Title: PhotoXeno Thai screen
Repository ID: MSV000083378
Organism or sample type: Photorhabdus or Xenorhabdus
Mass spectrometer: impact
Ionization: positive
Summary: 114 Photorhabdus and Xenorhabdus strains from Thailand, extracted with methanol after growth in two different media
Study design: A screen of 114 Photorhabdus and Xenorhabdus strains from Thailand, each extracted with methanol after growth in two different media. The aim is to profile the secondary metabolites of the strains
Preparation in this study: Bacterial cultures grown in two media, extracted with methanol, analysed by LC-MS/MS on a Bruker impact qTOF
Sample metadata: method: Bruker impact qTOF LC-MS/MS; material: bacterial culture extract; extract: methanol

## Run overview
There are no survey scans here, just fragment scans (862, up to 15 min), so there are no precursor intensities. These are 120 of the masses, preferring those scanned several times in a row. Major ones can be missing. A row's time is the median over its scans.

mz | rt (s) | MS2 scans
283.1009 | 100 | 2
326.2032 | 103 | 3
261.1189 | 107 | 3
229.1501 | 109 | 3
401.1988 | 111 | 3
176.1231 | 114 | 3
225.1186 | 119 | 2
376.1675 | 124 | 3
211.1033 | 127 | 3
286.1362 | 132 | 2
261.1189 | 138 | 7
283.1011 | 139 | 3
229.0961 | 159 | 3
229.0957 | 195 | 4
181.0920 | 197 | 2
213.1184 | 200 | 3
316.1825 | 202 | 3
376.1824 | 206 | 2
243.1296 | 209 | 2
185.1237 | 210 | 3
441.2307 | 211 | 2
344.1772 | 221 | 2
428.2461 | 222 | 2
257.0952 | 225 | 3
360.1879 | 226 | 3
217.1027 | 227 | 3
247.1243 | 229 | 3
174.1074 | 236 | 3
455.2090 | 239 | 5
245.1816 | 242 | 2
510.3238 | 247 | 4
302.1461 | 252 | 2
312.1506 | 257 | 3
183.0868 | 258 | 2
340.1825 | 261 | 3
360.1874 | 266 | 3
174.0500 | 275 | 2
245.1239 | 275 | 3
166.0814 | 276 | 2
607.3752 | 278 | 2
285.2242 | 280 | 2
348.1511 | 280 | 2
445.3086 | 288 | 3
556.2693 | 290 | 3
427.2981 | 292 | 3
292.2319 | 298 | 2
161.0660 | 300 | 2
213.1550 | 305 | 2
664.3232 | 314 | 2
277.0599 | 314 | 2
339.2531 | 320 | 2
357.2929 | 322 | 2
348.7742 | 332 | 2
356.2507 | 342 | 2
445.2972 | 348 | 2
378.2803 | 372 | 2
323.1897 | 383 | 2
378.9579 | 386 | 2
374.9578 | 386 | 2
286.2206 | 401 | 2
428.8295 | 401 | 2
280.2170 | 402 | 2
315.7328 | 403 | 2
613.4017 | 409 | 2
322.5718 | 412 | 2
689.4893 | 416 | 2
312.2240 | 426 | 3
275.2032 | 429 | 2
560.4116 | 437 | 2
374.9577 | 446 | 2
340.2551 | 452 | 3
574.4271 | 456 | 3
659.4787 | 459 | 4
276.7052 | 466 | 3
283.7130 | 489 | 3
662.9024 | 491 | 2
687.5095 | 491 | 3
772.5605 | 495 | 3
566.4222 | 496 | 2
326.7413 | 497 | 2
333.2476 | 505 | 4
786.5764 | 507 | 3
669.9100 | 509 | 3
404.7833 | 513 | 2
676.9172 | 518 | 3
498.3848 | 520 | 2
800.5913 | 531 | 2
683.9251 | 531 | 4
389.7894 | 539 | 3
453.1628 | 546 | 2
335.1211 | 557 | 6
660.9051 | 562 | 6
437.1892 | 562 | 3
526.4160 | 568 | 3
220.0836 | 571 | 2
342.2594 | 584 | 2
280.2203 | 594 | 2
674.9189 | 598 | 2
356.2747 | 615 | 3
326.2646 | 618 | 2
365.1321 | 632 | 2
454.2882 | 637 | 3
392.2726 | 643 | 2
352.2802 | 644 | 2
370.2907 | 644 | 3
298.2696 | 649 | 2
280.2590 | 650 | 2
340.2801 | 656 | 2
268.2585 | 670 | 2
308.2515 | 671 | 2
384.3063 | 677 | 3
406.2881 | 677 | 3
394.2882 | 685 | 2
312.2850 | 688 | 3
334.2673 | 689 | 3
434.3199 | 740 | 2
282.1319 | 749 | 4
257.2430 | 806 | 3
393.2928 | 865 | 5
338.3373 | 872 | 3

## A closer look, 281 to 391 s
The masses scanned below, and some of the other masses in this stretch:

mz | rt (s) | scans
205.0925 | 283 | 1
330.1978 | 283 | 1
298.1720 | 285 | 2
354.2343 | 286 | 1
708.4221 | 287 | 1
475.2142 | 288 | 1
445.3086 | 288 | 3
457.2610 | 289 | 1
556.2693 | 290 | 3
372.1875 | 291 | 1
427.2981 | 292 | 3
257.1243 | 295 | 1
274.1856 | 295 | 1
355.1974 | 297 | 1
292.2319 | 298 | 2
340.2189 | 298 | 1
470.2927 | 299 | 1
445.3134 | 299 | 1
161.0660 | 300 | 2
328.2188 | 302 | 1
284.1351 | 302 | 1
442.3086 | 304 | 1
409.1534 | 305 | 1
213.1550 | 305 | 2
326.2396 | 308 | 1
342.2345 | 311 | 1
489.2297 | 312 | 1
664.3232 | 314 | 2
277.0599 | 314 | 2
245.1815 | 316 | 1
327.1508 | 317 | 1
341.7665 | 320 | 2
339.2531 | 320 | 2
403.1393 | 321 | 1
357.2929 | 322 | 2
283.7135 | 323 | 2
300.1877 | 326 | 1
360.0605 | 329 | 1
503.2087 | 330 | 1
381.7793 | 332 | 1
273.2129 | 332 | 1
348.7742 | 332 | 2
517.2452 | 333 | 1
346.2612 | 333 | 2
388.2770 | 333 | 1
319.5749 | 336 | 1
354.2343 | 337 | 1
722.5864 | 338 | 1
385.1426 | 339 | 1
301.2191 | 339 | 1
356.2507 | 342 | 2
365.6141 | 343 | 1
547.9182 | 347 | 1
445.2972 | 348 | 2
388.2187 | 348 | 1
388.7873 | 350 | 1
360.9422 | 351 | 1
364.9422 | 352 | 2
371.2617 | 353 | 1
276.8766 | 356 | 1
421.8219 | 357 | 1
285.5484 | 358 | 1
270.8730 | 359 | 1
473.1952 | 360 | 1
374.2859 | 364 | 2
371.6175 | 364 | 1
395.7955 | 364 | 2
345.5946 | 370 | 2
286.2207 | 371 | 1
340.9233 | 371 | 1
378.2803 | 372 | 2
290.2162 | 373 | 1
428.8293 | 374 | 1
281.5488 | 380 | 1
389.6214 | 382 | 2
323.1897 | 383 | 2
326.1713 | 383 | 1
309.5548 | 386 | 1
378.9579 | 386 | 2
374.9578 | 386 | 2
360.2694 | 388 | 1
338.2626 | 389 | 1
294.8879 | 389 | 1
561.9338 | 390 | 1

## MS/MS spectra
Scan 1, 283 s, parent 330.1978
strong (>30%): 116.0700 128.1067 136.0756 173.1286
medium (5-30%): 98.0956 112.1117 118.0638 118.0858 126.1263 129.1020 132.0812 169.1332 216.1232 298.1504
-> Best ion formula, uncertain: C15H28N3O5+. A better scan would help confirm this.
Peak formulas, by exact mass: 98.0956: C6H12N+; 112.1117: C7H14N+; 116.0700: C5H10NO2+; 118.0638: C8H8N+; 118.0858: C5H12NO2+; 126.1263: C8H16N+; 128.1067: C7H14NO+; 132.0812: C9H10N+; 136.0756: C8H10NO+; 169.1332: C9H17N2O+; 173.1286: C8H17N2O2+; 216.1232: C10H18NO4+

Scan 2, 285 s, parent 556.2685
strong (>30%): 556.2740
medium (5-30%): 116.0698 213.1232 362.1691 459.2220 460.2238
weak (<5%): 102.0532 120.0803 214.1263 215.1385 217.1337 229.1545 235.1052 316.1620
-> Likely formula C26H39N5O7 ([M+Na]+, ion C26H39N5NaO7+).
Peak formulas, by exact mass: 102.0532: C4H8NO2+; 116.0698: C5H10NO2+; 120.0803: C8H10N+; 217.1337: C13H17N2O+; 556.2740: C26H39N5NaO7+ (precursor)

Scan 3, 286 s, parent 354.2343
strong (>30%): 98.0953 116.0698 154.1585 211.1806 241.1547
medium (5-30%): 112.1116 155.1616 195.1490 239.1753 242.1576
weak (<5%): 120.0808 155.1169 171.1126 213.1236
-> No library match. No formula scored well. Fragments with one fitting formula: 154.1585 C10H20N+, 116.0698 C5H10NO2+, 112.1116 C7H14N+, 98.0953 C6H12N+.

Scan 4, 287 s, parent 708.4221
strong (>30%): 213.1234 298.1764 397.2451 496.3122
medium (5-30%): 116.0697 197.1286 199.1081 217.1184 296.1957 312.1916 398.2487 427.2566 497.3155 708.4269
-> [M+H]+ of C34H57N7O9; probably CC(C)C(NC(=O)C(NC(=O)C1CCCN1C(=O)C(N)C(C)O)C(C)C)C(=O)NC(C(=O)N1CCCC1C(=O)N1CCCC1C(=O)O)C(C)C or a near isomer. Likely class: Polypeptides.
Peak formulas, by exact mass: 116.0697: C5H10NO2+; 197.1286: C10H17N2O2+; 199.1081: C9H15N2O3+; 213.1234: C10H17N2O3+; 708.4269: C34H58N7O9+ (precursor)

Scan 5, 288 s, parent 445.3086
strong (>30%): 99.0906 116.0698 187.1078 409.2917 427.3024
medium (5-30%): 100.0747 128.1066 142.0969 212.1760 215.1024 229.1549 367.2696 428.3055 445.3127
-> Best ion formula, uncertain: C20H41N6O5+. This ion alone may not settle the call.
Peak formulas, by exact mass: 99.0906: C5H11N2+; 100.0747: C5H10NO+; 116.0698: C5H10NO2+; 128.1066: C7H14NO+; 142.0969: C6H12N3O+; 187.1078: C8H15N2O3+; 367.2696: C19H35N4O3+; 409.2917: C20H37N6O3+; 427.3024: C20H39N6O4+; 445.3127: C20H41N6O5+ (precursor)

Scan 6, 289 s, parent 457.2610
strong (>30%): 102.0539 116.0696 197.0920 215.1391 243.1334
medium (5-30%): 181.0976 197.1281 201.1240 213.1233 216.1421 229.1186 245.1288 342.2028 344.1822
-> Likely formula C21H36N4O7 ([M+H]+, ion C21H37N4O7+).
Peak formulas, by exact mass: 102.0539: C4H8NO2+; 116.0696: C5H10NO2+; 181.0976: C9H13N2O2+; 197.0920: C9H13N2O3+; 197.1281: C10H17N2O2+; 213.1233: C10H17N2O3+; 215.1391: C10H19N2O3+; 243.1334: C11H19N2O4+

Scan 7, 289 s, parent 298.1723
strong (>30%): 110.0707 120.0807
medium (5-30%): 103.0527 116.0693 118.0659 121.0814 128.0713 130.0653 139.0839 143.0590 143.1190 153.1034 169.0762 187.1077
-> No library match. No formula scored well. Fragments with one fitting formula: 116.0693 C5H10NO2+.

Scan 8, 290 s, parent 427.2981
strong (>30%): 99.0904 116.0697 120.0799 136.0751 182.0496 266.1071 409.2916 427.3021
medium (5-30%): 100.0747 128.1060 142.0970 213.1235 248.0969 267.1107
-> Likely formula C20H38N6O4 ([M+H]+, ion C20H39N6O4+). A better scan would help confirm this.
Peak formulas, by exact mass: 99.0904: C5H11N2+; 100.0747: C5H10NO+; 116.0697: C5H10NO2+; 120.0799: C8H10N+; 128.1060: C7H14NO+; 136.0751: C8H10NO+; 142.0970: C6H12N3O+; 213.1235: C10H17N2O3+; 409.2916: C20H37N6O3+; 427.3021: C20H39N6O4+ (precursor)
Ranked candidates for C20H38N6O4 [M+H]+: leupeptin, CC(=O)NC(CC(C)C)C(=O)NC(CC(C)C)C(=O)NC(C=O)CCCNC(=N)N (12%); CCC(C)C(NC(=O)C(CC(C)C)NC(C)=O)C(=O)NC1CCCN(C(=N)N)C1O (3%); none of these (85%)

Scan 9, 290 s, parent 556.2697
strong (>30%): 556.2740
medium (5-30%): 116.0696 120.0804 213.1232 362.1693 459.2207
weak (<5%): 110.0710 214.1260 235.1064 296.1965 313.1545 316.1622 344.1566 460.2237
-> Likely formula C26H39N5O7 ([M+Na]+, ion C26H39N5NaO7+).
Peak formulas, by exact mass: 110.0710: C5H8N3+; 116.0696: C5H10NO2+; 120.0804: C8H10N+; 556.2740: C26H39N5NaO7+ (precursor)

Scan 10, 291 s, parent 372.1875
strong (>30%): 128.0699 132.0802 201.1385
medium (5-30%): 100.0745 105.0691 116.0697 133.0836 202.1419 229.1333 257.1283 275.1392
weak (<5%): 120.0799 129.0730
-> Likely formula C20H25N3O4 ([M+H]+, ion C20H26N3O4+).
Peak formulas, by exact mass: 100.0745: C5H10NO+; 105.0691: C8H9+; 116.0697: C5H10NO2+; 120.0799: C8H10N+; 128.0699: C6H10NO2+; 132.0802: C9H10N+; 201.1385: C13H17N2+; 229.1333: C14H17N2O+; 257.1283: C15H17N2O2+; 275.1392: C15H19N2O3+

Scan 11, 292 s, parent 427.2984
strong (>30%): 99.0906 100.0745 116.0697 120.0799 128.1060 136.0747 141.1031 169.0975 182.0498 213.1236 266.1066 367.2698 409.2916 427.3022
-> [M+H]+ of C20H38N6O4; a weak lead is leupeptin, CC(=O)NC(CC(C)C)C(=O)NC(CC(C)C)C(=O)NC(C=O)CCCNC(=N)N or something close to it. Likely class: Carboxylic acids and derivatives.
Peak formulas, by exact mass: 99.0906: C5H11N2+; 100.0745: C5H10NO+; 116.0697: C5H10NO2+; 120.0799: C8H10N+; 128.1060: C7H14NO+; 136.0747: C8H10NO+; 141.1031: C7H13N2O+; 169.0975: C8H13N2O2+; 367.2698: C19H35N4O3+; 409.2916: C20H37N6O3+; 427.3022: C20H39N6O4+ (precursor)
Ranked candidates for C20H38N6O4 [M+H]+: leupeptin, CC(=O)NC(CC(C)C)C(=O)NC(CC(C)C)C(=O)NC(C=O)CCCNC(=N)N (15%); CCC(C)C(NC(=O)C(CC(C)C)NC(C)=O)C(=O)NC1CCCN(C(=N)N)C1O (4%); none of these (81%)

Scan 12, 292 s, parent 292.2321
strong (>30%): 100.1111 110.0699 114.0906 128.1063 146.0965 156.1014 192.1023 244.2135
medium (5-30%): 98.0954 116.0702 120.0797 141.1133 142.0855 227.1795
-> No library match. No formula scored well. Fragments with one fitting formula: 100.1111 C6H14N+, 98.0954 C6H12N+.

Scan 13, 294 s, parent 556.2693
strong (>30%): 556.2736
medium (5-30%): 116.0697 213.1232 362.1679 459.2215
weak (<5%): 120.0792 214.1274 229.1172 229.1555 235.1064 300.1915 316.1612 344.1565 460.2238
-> Likely formula C26H39N5O7 ([M+Na]+, ion C26H39N5NaO7+).
Peak formulas, by exact mass: 116.0697: C5H10NO2+; 556.2736: C26H39N5NaO7+ (precursor)

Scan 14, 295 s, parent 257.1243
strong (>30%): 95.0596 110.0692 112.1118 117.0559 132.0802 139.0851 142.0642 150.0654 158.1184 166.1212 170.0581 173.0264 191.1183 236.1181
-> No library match. No formula scored well. Fragments with one fitting formula: 158.1184 C8H16NO2+, 112.1118 C7H14N+.

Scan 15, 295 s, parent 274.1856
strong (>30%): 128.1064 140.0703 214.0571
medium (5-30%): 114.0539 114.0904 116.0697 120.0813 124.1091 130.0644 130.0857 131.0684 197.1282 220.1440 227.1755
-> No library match. No formula scored well. Fragments with one fitting formula: 116.0697 C5H10NO2+.

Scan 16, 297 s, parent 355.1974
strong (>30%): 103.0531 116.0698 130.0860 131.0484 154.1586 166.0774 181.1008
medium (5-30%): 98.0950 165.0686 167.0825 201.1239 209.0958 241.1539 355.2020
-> Best ion formula, uncertain: C21H27N2O3+.
Peak formulas, by exact mass: 98.0950: C6H12N+; 103.0531: C8H7+; 116.0698: C5H10NO2+; 130.0860: C6H12NO2+; 131.0484: C9H7O+; 154.1586: C10H20N+; 165.0686: C13H9+; 181.1008: C14H13+; 209.0958: C15H13O+; 241.1539: C12H21N2O3+; 355.2020: C21H27N2O3+ (precursor)

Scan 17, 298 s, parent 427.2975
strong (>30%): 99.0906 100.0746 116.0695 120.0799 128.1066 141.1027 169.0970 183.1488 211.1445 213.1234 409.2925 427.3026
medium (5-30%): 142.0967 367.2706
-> Likely formula C20H38N6O4 ([M+H]+, ion C20H39N6O4+).
Peak formulas, by exact mass: 99.0906: C5H11N2+; 100.0746: C5H10NO+; 116.0695: C5H10NO2+; 120.0799: C8H10N+; 128.1066: C7H14NO+; 141.1027: C7H13N2O+; 142.0967: C6H12N3O+; 169.0970: C8H13N2O2+; 183.1488: C10H19N2O+; 213.1234: C10H17N2O3+; 367.2706: C19H35N4O3+; 409.2925: C20H37N6O3+; 427.3026: C20H39N6O4+ (precursor)
Ranked candidates for C20H38N6O4 [M+H]+: leupeptin, CC(=O)NC(CC(C)C)C(=O)NC(CC(C)C)C(=O)NC(C=O)CCCNC(=N)N (15%); CCC(C)C(NC(=O)C(CC(C)C)NC(C)=O)C(=O)NC1CCCN(C(=N)N)C1O (3%); none of these (82%)

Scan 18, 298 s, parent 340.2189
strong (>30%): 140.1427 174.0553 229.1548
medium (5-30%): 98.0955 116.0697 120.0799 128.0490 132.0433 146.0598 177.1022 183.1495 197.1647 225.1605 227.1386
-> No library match. No formula scored well. Fragments with one fitting formula: 140.1427 C9H18N+, 116.0697 C5H10NO2+, 98.0955 C6H12N+.

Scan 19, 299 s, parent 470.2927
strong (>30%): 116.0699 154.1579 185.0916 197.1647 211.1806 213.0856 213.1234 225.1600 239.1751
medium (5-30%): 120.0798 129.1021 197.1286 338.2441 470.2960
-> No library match. No formula scored well. Fragments with one fitting formula: 154.1579 C10H20N+, 116.0699 C5H10NO2+.

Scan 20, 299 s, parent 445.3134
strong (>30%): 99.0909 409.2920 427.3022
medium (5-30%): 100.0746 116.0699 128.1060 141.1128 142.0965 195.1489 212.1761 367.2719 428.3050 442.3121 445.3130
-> Best ion formula, uncertain: C20H41N6O5+. This ion alone may not settle the call.
Peak formulas, by exact mass: 99.0909: C5H11N2+; 100.0746: C5H10NO+; 116.0699: C5H10NO2+; 128.1060: C7H14NO+; 141.1128: C6H13N4+; 142.0965: C6H12N3O+; 195.1489: C11H19N2O+; 367.2719: C19H35N4O3+; 409.2920: C20H37N6O3+; 427.3022: C20H39N6O4+; 445.3130: C20H41N6O5+ (precursor)

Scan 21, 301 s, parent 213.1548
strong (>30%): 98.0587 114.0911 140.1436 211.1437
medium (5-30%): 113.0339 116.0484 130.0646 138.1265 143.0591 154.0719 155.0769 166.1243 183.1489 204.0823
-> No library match. No formula scored well. Fragments with one fitting formula: 140.1436 C9H18N+.

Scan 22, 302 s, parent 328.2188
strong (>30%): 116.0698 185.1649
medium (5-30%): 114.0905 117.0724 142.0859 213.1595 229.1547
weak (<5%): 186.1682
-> Likely formula C16H29N3O4 ([M+H]+, ion C16H30N3O4+).
Peak formulas, by exact mass: 114.0905: C6H12NO+; 116.0698: C5H10NO2+; 142.0859: C7H12NO2+; 185.1649: C10H21N2O+; 213.1595: C11H21N2O2+; 229.1547: C11H21N2O3+
Ranked candidates for C16H29N3O4 [M+H]+: Val-Leu-Pro, CC(C)CC(NC(=O)C(N)C(C)C)C(=O)N1CCCC1C(=O)O (29%); Val-Ile-Pro, CCC(C)C(NC(=O)C(N)C(C)C)C(=O)N1CCCC1C(=O)O (14%); Ile-Val-Pro, CCC(C)C(N)C(=O)NC(C(=O)N1CCCC1C(=O)O)C(C)C (6%); Leu-Val-Pro, CC(C)CC(N)C(=O)NC(C(=O)N1CCCC1C(=O)O)C(C)C (5%); none of these (46%)

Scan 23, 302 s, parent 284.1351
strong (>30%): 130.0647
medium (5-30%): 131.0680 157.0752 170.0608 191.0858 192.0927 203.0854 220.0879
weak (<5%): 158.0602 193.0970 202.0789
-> Probably not a sample metabolite as such: calcium adduct ion, CaC10H25N2O3Na+.

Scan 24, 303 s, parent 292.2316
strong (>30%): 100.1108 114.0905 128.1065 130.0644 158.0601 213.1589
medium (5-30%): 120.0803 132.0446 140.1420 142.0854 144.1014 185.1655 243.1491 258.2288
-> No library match. No formula scored well. Fragments with one fitting formula: 140.1420 C9H18N+, 100.1108 C6H14N+.

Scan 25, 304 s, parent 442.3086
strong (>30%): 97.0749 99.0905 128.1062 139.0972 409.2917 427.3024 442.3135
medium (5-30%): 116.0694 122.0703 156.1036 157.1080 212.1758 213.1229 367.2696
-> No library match. No formula scored well. Fragments with one fitting formula: 116.0694 C5H10NO2+, 99.0905 C5H11N2+.

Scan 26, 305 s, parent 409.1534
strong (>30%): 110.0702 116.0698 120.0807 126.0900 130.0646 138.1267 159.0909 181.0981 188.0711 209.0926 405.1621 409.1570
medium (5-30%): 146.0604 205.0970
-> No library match. No formula scored well. Fragments with one fitting formula: 116.0698 C5H10NO2+.

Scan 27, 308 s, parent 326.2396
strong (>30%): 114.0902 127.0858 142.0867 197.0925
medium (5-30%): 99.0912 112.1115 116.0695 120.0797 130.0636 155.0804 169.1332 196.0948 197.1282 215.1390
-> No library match. Candidate ion formulas, none certain: C17H32N3O3+ 0.12. Fragments with one fitting formula: 116.0695 C5H10NO2+, 112.1115 C7H14N+, 99.0912 C5H11N2+.

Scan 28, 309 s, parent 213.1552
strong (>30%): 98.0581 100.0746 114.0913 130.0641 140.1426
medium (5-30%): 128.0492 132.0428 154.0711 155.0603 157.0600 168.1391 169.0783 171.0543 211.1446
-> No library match. No formula scored well. Fragments with one fitting formula: 140.1426 C9H18N+.

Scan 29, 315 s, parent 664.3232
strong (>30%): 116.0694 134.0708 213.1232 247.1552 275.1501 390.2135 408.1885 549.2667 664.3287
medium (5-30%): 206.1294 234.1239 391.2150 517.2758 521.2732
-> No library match. No formula scored well. Fragments with one fitting formula: 116.0694 C5H10NO2+.

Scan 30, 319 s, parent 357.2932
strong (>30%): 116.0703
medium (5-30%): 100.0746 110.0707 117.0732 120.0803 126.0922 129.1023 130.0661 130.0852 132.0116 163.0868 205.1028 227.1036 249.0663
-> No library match. No formula scored well. Fragments with one fitting formula: 126.0922 C7H12NO+, 116.0703 C5H10NO2+.

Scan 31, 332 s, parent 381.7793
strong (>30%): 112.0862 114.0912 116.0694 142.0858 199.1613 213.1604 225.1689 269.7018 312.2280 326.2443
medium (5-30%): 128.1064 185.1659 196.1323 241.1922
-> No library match. No formula scored well. Fragments with one fitting formula: 116.0694 C5H10NO2+.

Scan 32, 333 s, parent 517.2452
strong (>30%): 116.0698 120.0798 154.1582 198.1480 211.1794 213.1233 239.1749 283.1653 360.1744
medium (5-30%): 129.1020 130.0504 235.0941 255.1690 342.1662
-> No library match. No formula scored well. Fragments with one fitting formula: 154.1582 C10H20N+, 116.0698 C5H10NO2+.

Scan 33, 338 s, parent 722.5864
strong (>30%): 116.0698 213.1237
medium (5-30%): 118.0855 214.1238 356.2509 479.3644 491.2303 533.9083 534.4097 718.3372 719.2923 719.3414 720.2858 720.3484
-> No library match. No formula scored well. Fragments with one fitting formula: 118.0855 C5H12NO2+, 116.0698 C5H10NO2+.

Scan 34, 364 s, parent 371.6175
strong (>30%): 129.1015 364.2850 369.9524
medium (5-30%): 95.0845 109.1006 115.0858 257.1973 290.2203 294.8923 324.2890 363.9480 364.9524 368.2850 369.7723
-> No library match. No formula scored well. Fragments with one fitting formula: 115.0858 C5H11N2O+.

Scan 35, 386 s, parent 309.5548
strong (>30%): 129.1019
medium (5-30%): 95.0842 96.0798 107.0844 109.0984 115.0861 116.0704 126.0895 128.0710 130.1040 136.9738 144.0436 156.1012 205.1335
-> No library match. No formula scored well.

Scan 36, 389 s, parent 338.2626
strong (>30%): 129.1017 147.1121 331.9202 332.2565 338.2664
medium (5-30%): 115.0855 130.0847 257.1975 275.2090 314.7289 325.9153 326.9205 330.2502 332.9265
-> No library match. No formula scored well. Fragments with one fitting formula: 115.0855 C5H11N2O+.

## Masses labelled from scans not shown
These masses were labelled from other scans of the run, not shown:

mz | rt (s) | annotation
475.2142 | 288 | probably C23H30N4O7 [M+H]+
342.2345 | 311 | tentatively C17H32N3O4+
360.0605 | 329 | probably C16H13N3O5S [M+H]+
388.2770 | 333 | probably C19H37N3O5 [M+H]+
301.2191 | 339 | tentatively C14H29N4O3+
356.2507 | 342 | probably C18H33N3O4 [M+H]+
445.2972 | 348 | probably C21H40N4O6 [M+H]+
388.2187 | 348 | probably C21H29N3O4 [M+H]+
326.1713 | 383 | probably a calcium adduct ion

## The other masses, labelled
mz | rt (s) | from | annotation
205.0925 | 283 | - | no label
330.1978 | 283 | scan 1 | tentatively C15H28N3O5+
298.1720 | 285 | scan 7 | no label
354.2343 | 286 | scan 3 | no label
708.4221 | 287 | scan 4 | likely CC(C)C(NC(=O)C(NC(=O)C1CCCN1C(=O)C(N)C(C)O)C(C)C)C(=O)NC(C(=O)N1CCCC1C(=O)N1CCCC1C(=O)O)C(C)C or an isomer, C34H57N7O9 [M+H]+
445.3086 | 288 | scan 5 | tentatively C20H41N6O5+
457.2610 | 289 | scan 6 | probably C21H36N4O7 [M+H]+
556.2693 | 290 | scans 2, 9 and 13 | probably C26H39N5O7 [M+Na]+
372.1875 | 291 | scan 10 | probably C20H25N3O4 [M+H]+
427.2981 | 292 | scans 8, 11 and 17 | tentatively leupeptin or an isomer, C20H38N6O4 [M+H]+
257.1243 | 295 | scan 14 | no label
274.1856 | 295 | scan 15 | no label
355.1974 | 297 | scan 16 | tentatively C21H27N2O3+
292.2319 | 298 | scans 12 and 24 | no label
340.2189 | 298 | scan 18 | no label
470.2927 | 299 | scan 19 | no label
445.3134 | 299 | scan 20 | tentatively C20H41N6O5+
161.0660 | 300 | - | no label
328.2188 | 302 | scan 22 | probably C16H29N3O4 [M+H]+
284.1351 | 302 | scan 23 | probably a calcium adduct ion
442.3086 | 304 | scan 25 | no label
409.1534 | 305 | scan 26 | no label
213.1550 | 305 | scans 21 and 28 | no label
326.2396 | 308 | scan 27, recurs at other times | no label (perhaps background, or a peak's tail)
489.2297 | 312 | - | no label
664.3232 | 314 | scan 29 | no label
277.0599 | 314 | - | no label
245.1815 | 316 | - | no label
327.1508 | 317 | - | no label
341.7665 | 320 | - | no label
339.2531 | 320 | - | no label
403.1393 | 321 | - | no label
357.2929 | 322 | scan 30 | no label
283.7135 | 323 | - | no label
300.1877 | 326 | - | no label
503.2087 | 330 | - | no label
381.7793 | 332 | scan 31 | no label
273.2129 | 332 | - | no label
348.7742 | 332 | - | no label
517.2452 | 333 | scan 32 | no label
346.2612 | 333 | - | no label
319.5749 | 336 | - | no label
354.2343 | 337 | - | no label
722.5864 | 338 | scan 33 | no label
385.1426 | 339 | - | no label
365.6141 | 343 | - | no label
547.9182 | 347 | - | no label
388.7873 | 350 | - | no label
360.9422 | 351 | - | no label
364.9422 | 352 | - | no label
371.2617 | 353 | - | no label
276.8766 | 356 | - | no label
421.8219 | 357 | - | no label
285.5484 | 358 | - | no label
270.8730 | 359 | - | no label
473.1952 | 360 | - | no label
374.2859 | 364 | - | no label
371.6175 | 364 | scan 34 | no label
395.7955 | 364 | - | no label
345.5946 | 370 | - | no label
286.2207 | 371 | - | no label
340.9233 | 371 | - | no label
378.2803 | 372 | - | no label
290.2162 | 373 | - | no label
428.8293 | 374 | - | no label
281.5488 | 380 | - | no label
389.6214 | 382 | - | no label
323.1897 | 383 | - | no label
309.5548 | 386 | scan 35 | no label
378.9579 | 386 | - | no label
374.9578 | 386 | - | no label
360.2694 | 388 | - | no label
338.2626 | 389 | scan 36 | no label
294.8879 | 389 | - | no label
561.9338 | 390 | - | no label